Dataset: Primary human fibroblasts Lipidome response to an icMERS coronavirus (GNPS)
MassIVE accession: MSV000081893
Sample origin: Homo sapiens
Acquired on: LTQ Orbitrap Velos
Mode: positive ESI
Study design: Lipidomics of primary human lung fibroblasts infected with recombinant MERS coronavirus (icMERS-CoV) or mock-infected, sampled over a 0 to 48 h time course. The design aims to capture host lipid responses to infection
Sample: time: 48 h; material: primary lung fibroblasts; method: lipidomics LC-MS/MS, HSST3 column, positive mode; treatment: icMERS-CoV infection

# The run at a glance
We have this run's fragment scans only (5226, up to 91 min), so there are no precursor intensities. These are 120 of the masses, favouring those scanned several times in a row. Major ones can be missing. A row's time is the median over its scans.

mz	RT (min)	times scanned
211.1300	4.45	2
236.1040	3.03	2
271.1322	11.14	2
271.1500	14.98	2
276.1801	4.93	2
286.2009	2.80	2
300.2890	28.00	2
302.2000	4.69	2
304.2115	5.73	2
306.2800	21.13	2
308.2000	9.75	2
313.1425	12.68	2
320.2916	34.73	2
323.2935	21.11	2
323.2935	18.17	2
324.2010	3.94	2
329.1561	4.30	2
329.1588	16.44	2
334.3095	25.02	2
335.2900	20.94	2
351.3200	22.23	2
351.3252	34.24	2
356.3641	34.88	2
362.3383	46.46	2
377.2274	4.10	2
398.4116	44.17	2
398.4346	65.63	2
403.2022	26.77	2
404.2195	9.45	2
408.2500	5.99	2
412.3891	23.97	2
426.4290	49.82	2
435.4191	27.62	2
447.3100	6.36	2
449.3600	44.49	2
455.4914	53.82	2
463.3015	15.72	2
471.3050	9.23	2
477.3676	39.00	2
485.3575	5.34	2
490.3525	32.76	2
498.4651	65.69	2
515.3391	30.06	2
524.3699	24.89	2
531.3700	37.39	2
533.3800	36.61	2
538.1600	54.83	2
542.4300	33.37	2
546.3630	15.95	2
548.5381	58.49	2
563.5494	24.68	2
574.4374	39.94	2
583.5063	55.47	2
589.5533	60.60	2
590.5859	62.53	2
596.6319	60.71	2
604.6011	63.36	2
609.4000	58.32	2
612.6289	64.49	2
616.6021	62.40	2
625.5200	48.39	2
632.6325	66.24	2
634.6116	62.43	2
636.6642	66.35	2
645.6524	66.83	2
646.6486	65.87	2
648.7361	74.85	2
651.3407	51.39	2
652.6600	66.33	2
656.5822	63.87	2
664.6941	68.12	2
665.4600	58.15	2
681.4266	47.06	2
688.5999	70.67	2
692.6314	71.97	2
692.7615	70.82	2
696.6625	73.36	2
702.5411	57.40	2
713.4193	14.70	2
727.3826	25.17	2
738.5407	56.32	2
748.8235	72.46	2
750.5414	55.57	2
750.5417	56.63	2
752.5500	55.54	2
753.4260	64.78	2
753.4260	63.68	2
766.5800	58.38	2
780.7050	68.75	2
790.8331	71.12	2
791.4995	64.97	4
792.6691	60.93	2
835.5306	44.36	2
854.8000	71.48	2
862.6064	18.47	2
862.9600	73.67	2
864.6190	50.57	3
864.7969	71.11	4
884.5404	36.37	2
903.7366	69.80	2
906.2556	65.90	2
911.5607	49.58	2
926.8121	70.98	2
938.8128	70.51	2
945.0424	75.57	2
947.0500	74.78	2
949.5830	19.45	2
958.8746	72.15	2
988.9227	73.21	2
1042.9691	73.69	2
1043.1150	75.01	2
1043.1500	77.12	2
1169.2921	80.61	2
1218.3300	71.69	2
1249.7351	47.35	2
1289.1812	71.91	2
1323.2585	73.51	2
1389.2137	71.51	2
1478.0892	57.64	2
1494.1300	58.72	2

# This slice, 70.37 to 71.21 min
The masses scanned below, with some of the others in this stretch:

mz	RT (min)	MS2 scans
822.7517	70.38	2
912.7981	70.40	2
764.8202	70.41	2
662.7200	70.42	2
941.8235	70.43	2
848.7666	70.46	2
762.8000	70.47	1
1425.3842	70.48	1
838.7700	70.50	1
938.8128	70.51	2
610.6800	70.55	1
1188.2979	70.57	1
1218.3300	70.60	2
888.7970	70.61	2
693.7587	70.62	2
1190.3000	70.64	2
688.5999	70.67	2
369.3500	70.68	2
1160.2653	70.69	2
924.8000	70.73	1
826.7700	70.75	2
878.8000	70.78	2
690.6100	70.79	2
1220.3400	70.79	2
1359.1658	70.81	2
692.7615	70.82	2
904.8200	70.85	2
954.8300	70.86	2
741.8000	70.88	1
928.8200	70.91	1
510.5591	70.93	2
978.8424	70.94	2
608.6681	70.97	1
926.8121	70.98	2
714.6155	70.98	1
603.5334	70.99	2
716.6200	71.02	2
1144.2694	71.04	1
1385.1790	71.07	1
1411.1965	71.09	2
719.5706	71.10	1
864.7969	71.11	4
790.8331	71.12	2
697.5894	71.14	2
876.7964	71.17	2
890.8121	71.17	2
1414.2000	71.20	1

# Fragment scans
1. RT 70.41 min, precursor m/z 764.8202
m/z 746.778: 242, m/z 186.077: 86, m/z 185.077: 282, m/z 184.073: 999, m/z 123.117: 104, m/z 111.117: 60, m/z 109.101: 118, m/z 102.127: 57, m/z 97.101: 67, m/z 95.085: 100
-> By mass alone: 123.117 C9H15+, 111.117 C8H15+, 109.101 C8H13+, 102.127 C6H16N+, 97.101 C7H13+, 95.085 C7H11+.

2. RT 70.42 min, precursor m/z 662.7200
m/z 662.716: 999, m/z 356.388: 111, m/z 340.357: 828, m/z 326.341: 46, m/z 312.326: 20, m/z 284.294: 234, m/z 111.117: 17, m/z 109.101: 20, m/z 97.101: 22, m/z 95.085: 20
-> Tentative composition C45H92NO+.
Annotated peaks: m/z 662.716 C45H92NO+ (precursor); m/z 356.388 C23H50NO+; m/z 340.357 C22H46NO+; m/z 326.341 C21H44NO+; m/z 284.294 C18H38NO+
Structure candidates for C45H91NO [M+H]+, most likely first: CCCCCCCCCCCCCCCCCCCCCCCNC(=O)CCCCCCCCCCCCCCCCCCCCC (in silico), p=0.17; something else, p=0.83

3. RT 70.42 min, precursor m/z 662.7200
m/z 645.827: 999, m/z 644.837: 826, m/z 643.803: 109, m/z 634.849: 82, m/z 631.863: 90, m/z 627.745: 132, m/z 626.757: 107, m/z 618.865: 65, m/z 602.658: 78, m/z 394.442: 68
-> Likely inorganic or metal-containing ion.

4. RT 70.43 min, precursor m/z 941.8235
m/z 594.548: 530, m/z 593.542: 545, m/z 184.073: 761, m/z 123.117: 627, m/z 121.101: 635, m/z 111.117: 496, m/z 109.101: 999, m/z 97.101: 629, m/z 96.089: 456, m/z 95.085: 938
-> By mass alone: 123.117 C9H15+, 121.101 C9H13+, 111.117 C8H15+, 109.101 C8H13+, 97.101 C7H13+, 95.085 C7H11+.

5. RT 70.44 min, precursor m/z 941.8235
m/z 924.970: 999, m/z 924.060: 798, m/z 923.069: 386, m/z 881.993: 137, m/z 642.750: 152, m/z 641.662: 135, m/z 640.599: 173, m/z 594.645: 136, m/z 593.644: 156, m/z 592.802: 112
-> Tentative composition C59H109N2O6+. This ion alone may not settle the call.

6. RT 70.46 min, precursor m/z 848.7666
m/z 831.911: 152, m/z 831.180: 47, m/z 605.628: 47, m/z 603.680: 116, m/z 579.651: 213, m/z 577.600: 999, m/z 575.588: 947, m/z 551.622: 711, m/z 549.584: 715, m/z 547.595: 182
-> Composition C53H102NO6+; not identified further. This scan alone may not settle the call.

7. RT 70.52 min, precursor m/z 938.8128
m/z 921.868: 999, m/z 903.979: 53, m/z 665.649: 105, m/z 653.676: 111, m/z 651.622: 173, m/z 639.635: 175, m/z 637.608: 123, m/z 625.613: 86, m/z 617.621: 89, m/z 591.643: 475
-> Tentative composition C60H108NO6+.

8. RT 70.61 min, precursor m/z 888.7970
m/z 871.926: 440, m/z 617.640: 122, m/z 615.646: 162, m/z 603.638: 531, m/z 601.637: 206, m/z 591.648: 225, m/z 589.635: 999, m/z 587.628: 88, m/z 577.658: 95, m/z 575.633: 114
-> Tentative composition C56H106NO6+.

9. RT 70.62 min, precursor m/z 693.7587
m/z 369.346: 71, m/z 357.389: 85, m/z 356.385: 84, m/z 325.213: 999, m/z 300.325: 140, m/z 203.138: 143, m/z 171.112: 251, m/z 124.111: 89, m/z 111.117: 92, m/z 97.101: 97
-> By mass alone: 124.111 C8H14N+, 111.117 C8H15+, 97.101 C7H13+.

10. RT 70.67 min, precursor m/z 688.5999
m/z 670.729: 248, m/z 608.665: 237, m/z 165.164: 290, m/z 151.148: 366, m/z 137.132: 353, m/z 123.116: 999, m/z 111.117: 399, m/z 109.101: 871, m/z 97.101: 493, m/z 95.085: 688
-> Tentative composition C47H78NO2+.
Annotated peaks: m/z 165.164 C12H21+; m/z 151.148 C11H19+; m/z 137.132 C10H17+; m/z 123.116 C9H15+; m/z 111.117 C8H15+; m/z 109.101 C8H13+; m/z 97.101 C7H13+; m/z 95.085 C7H11+

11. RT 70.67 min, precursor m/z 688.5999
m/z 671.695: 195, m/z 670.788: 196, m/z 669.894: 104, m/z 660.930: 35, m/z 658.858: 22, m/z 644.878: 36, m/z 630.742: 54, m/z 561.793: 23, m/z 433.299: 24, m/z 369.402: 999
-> Tentative composition C47H78NO2+. This scan alone may not settle the call. Much of the strong signal is not assigned to this ion.

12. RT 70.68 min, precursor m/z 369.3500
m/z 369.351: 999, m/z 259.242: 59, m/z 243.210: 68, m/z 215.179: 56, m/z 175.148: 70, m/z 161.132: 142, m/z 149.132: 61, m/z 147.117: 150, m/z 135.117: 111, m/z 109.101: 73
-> Composition C27H45+; not identified further. Likely class: Steroids and steroid derivatives.
Annotated peaks: m/z 369.351 C27H45+ (precursor); m/z 259.242 C19H31+; m/z 243.210 C18H27+; m/z 215.179 C16H23+; m/z 175.148 C13H19+; m/z 161.132 C12H17+; m/z 149.132 C11H17+; m/z 147.117 C11H15+; m/z 135.117 C10H15+; m/z 109.101 C8H13+

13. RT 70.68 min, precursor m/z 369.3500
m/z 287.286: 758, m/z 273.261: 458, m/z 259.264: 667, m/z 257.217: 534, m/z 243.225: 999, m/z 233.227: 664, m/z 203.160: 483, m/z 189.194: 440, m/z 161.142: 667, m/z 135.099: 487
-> Composition C27H45+; not identified further. This scan alone may not settle the call. Much of the strong signal is not assigned to this ion.

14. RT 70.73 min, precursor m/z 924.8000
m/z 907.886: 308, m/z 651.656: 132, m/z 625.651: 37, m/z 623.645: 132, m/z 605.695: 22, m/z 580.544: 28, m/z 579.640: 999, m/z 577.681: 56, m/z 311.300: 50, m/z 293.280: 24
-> C59H106NO6+; most likely C59H102O6 as [M+NH4]+. No structure assigned. Likely class: Glycerolipids.
Annotated peaks: m/z 623.645 C45H83+; m/z 579.640 C40H83O+

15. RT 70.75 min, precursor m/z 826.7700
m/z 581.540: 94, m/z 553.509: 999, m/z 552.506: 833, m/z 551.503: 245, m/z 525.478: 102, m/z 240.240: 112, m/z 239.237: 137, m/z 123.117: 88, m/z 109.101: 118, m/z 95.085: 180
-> By mass alone: 123.117 C9H15+, 109.101 C8H13+, 95.085 C7H11+.

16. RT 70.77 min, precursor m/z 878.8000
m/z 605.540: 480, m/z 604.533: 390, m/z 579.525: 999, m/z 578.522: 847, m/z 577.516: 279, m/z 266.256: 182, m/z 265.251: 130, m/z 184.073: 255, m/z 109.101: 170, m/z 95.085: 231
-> By mass alone: 109.101 C8H13+, 95.085 C7H11+.

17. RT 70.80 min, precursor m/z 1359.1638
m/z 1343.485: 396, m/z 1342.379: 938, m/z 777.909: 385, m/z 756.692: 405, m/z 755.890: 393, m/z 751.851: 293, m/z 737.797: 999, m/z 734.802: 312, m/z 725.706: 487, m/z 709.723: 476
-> Tentative composition C94H152NO4+. This ion alone may not settle the call. Much of the strong signal is not assigned to this ion.

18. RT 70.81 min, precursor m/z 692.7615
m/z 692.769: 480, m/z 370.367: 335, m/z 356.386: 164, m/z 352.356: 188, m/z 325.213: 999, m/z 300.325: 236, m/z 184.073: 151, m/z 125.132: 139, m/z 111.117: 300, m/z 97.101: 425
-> Likely inorganic or metal-containing ion. This scan alone may not settle the call.

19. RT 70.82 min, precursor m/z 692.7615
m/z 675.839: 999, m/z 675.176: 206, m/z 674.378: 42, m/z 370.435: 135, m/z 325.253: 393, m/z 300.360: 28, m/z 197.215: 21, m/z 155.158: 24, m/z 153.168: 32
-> Likely inorganic or metal-containing ion. This scan alone may not settle the call.

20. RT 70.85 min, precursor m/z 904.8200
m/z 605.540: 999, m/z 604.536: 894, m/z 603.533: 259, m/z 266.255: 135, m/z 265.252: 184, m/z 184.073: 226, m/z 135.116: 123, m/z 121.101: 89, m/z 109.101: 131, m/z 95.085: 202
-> Tentative composition C57H108NO6+. The selected precursor is its M+2 isotope peak.

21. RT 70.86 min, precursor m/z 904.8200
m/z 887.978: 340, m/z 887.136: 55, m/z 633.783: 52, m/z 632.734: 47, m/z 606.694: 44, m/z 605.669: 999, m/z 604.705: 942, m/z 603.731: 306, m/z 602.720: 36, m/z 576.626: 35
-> Tentative composition C57H108NO6+. The selected precursor is its M+2 isotope peak.

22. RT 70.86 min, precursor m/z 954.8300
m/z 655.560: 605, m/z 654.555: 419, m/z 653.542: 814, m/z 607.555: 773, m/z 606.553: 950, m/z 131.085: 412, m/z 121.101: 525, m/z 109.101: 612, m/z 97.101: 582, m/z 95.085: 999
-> By mass alone: 131.085 C10H11+, 121.101 C9H13+, 109.101 C8H13+, 97.101 C7H13+, 95.085 C7H11+.

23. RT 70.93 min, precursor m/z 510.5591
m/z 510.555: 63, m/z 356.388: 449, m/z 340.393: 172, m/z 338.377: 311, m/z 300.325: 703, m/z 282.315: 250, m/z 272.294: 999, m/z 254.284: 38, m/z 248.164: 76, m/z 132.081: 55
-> C34H72NO+; most likely C34H72NO as [M]+. No structure assigned.
Annotated peaks: m/z 510.555 C34H72NO+ (precursor); m/z 356.388 C23H50NO+; m/z 340.393 C23H50N+; m/z 338.377 C23H48N+; m/z 300.325 C19H42NO+; m/z 282.315 C19H40N+; m/z 272.294 C17H38NO+
Structure candidates for C34H72NO [M]+, most likely first: CCCCCCCCCCCCCCCCC[N+](CCO)(CCCC)CCCCCCCCCCC (in silico), p=0.14; something else, p=0.86

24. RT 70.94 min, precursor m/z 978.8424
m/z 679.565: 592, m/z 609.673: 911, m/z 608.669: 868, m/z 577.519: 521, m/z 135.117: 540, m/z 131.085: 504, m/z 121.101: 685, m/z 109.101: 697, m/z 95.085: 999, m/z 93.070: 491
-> Tentative composition C63H112NO6+. Likely class: Glycerolipids.
Annotated peaks: m/z 679.565 C45H75O4+; m/z 608.669 C41H86NO+; m/z 577.519 C37H69O4+; m/z 135.117 C10H15+; m/z 131.085 C10H11+; m/z 121.101 C9H13+; m/z 109.101 C8H13+; m/z 95.085 C7H11+; m/z 93.070 C7H9+

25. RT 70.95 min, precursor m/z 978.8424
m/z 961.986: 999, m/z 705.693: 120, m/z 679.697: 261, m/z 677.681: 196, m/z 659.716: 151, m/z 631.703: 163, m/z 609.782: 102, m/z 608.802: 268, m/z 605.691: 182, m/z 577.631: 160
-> Tentative composition C63H112NO6+. This scan alone may not settle the call.

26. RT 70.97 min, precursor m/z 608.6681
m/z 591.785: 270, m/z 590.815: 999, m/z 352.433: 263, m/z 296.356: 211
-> Tentative composition C41H86NO+.

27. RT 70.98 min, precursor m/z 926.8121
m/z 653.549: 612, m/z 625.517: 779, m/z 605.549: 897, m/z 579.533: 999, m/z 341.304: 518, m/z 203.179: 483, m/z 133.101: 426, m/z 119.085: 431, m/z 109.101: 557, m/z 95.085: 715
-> [M+NH4]+ of TG 56:5, C59H104O6 (rule-based lipid annotation).
Annotated peaks: m/z 653.549 C43H73O4+; m/z 625.517 C41H69O4+; m/z 605.549 C39H73O4+; m/z 579.533 C37H71O4+; m/z 341.304 C21H41O3+; m/z 203.179 C15H23+; m/z 133.101 C10H13+; m/z 119.085 C9H11+; m/z 109.101 C8H13+; m/z 95.085 C7H11+

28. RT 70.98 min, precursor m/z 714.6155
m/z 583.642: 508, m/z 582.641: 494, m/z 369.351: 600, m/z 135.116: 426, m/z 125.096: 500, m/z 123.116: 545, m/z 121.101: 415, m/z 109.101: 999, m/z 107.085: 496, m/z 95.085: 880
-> Tentative composition C49H80NO2+.
Annotated peaks: m/z 369.351 C27H45+; m/z 135.116 C10H15+; m/z 125.096 C8H13O+; m/z 123.116 C9H15+; m/z 121.101 C9H13+; m/z 109.101 C8H13+; m/z 107.085 C8H11+; m/z 95.085 C7H11+

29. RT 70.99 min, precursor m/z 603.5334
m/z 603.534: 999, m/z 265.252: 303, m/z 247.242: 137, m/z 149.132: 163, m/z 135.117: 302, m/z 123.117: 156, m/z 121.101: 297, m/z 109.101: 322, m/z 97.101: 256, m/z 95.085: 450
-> Composition C39H71O4+; not identified further. Likely class: Glycerolipids.
Annotated peaks: m/z 603.534 C39H71O4+ (precursor); m/z 265.252 C18H33O+; m/z 247.242 C18H31+; m/z 149.132 C11H17+; m/z 135.117 C10H15+; m/z 123.117 C9H15+; m/z 121.101 C9H13+; m/z 109.101 C8H13+; m/z 97.101 C7H13+; m/z 95.085 C7H11+

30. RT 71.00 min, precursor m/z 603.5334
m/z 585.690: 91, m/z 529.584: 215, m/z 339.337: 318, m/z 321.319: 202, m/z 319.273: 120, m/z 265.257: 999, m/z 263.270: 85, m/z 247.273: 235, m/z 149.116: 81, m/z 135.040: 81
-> Tentative composition C39H71O4+. Much of the strong signal is not assigned to this ion.

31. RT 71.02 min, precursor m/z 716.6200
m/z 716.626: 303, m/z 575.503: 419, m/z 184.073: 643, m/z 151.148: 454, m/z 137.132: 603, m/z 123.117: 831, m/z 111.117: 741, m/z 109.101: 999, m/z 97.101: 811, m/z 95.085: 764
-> By mass alone: 151.148 C11H19+, 137.132 C10H17+, 123.117 C9H15+, 111.117 C8H15+, 109.101 C8H13+, 97.101 C7H13+, 95.085 C7H11+.

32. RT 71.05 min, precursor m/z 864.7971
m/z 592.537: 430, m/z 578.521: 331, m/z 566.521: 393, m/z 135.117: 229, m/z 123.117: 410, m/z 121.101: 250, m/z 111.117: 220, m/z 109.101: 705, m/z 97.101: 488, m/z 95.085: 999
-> Tentative composition C54H106NO6+.
Annotated peaks: m/z 135.117 C10H15+; m/z 123.117 C9H15+; m/z 121.101 C9H13+; m/z 111.117 C8H15+; m/z 109.101 C8H13+; m/z 97.101 C7H13+; m/z 95.085 C7H11+

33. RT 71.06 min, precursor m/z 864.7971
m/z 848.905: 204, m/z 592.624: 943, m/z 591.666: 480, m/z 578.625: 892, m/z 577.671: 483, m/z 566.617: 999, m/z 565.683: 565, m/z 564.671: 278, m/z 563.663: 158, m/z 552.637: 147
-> Tentative composition C54H106NO6+.

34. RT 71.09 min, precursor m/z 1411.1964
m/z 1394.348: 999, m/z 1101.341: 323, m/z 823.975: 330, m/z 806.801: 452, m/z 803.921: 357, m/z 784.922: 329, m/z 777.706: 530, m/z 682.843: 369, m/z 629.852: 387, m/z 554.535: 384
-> Tentative composition C98H156NO4+. This ion alone may not settle the call. Much of the strong signal is not assigned to this ion.

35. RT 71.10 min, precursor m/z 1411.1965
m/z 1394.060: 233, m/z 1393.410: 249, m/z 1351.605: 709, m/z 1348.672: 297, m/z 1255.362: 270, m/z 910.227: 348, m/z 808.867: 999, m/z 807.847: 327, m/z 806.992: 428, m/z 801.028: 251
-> Tentative composition C98H156NO4+. This ion alone may not settle the call. Much of the strong signal is not assigned to this ion.

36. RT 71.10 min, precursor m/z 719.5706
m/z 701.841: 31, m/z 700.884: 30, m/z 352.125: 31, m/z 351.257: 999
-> Tentative composition C49H76NaO2+. This ion alone may not settle the call. Much of the strong signal is not assigned to this ion.

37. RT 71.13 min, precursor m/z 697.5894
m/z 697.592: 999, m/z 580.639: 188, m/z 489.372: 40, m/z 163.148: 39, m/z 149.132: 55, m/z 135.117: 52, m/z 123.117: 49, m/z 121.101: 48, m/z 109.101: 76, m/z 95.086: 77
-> By mass alone: 163.148 C12H19+, 149.132 C11H17+, 135.117 C10H15+, 123.117 C9H15+, 121.101 C9H13+, 109.101 C8H13+, 95.086 C7H11+.

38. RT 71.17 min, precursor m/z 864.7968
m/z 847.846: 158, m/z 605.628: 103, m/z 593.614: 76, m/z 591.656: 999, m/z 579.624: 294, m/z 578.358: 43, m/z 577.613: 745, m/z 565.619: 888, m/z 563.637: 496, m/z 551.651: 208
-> Tentative composition C54H106NO6+. This scan alone may not settle the call.

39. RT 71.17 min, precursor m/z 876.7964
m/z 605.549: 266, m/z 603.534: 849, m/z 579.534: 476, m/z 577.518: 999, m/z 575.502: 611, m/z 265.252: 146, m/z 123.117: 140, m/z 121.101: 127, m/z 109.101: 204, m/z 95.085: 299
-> triacylglycerol; TG 52:2; C55H102O6; [M+NH4]+.
Annotated peaks: m/z 605.549 C39H73O4+; m/z 603.534 C39H71O4+; m/z 579.534 C37H71O4+; m/z 577.518 C37H69O4+; m/z 575.502 C37H67O4+; m/z 265.252 C18H33O+; m/z 123.117 C9H15+; m/z 121.101 C9H13+; m/z 109.101 C8H13+; m/z 95.085 C7H11+

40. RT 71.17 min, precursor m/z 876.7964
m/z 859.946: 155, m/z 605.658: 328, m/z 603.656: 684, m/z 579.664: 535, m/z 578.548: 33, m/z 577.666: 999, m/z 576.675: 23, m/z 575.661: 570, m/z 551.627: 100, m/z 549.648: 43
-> Tentative composition C55H106NO6+.

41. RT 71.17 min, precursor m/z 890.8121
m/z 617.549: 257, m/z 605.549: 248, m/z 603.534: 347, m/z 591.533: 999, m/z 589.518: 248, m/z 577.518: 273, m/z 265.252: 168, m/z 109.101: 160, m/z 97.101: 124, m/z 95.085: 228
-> Lipid: TG 53:2 (C56H104O6, [M+NH4]+).
Annotated peaks: m/z 617.549 C40H73O4+; m/z 605.549 C39H73O4+; m/z 603.534 C39H71O4+; m/z 591.533 C38H71O4+; m/z 589.518 C38H69O4+; m/z 577.518 C37H69O4+; m/z 265.252 C18H33O+; m/z 109.101 C8H13+; m/z 97.101 C7H13+; m/z 95.085 C7H11+

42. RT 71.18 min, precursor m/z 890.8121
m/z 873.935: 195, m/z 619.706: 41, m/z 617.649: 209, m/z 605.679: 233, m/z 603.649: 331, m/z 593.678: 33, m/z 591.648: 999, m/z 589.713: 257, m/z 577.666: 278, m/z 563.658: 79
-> Tentative composition C56H108NO6+. This scan alone may not settle the call.

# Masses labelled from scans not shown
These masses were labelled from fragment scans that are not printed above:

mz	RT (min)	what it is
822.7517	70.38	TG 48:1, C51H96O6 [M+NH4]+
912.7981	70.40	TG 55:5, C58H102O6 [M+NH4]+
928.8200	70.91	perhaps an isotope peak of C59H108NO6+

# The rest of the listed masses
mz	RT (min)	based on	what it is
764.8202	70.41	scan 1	unlabelled
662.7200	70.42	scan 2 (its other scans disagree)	tentatively C45H92NO+
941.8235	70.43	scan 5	tentatively C59H109N2O6+
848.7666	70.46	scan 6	probably C53H102NO6+
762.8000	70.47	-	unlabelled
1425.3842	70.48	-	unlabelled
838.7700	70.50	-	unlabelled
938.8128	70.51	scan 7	tentatively C60H108NO6+
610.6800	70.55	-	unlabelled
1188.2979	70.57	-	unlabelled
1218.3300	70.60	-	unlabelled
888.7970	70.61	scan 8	tentatively C56H106NO6+
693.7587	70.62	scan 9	unlabelled
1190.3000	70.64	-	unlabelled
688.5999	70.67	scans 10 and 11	tentatively C47H78NO2+
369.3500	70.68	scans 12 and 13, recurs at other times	C27H45+ (perhaps background, or a peak's tail)
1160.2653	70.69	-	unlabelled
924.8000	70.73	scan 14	probably C59H102O6 [M+NH4]+
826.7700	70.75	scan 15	unlabelled
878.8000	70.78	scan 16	unlabelled
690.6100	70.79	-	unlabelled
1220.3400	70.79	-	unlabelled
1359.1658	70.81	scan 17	tentatively C94H152NO4+ (the spectrum may be mixed)
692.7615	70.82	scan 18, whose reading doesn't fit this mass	unlabelled
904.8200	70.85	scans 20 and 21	perhaps an isotope peak of C57H108NO6+
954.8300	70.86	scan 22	unlabelled
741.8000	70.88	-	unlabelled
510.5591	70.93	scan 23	probably C34H72NO [M]+
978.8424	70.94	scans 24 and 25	tentatively C63H112NO6+
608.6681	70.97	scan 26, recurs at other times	tentatively C41H86NO+ (perhaps background, or a peak's tail)
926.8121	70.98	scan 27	TG 56:5, C59H104O6 [M+NH4]+
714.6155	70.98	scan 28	tentatively C49H80NO2+
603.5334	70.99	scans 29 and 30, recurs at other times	C39H71O4+ (perhaps background, or a peak's tail)
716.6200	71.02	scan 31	unlabelled
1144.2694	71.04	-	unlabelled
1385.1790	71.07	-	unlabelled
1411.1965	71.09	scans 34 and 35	tentatively C98H156NO4+ (the spectrum may be mixed)
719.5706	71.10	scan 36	tentatively C49H76NaO2+ (the spectrum may be mixed)
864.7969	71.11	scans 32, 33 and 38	tentatively C54H106NO6+
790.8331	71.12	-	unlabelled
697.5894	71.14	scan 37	unlabelled
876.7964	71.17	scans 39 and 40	TG 52:2, C55H102O6 [M+NH4]+
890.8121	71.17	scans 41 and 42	TG 53:2, C56H104O6 [M+NH4]+
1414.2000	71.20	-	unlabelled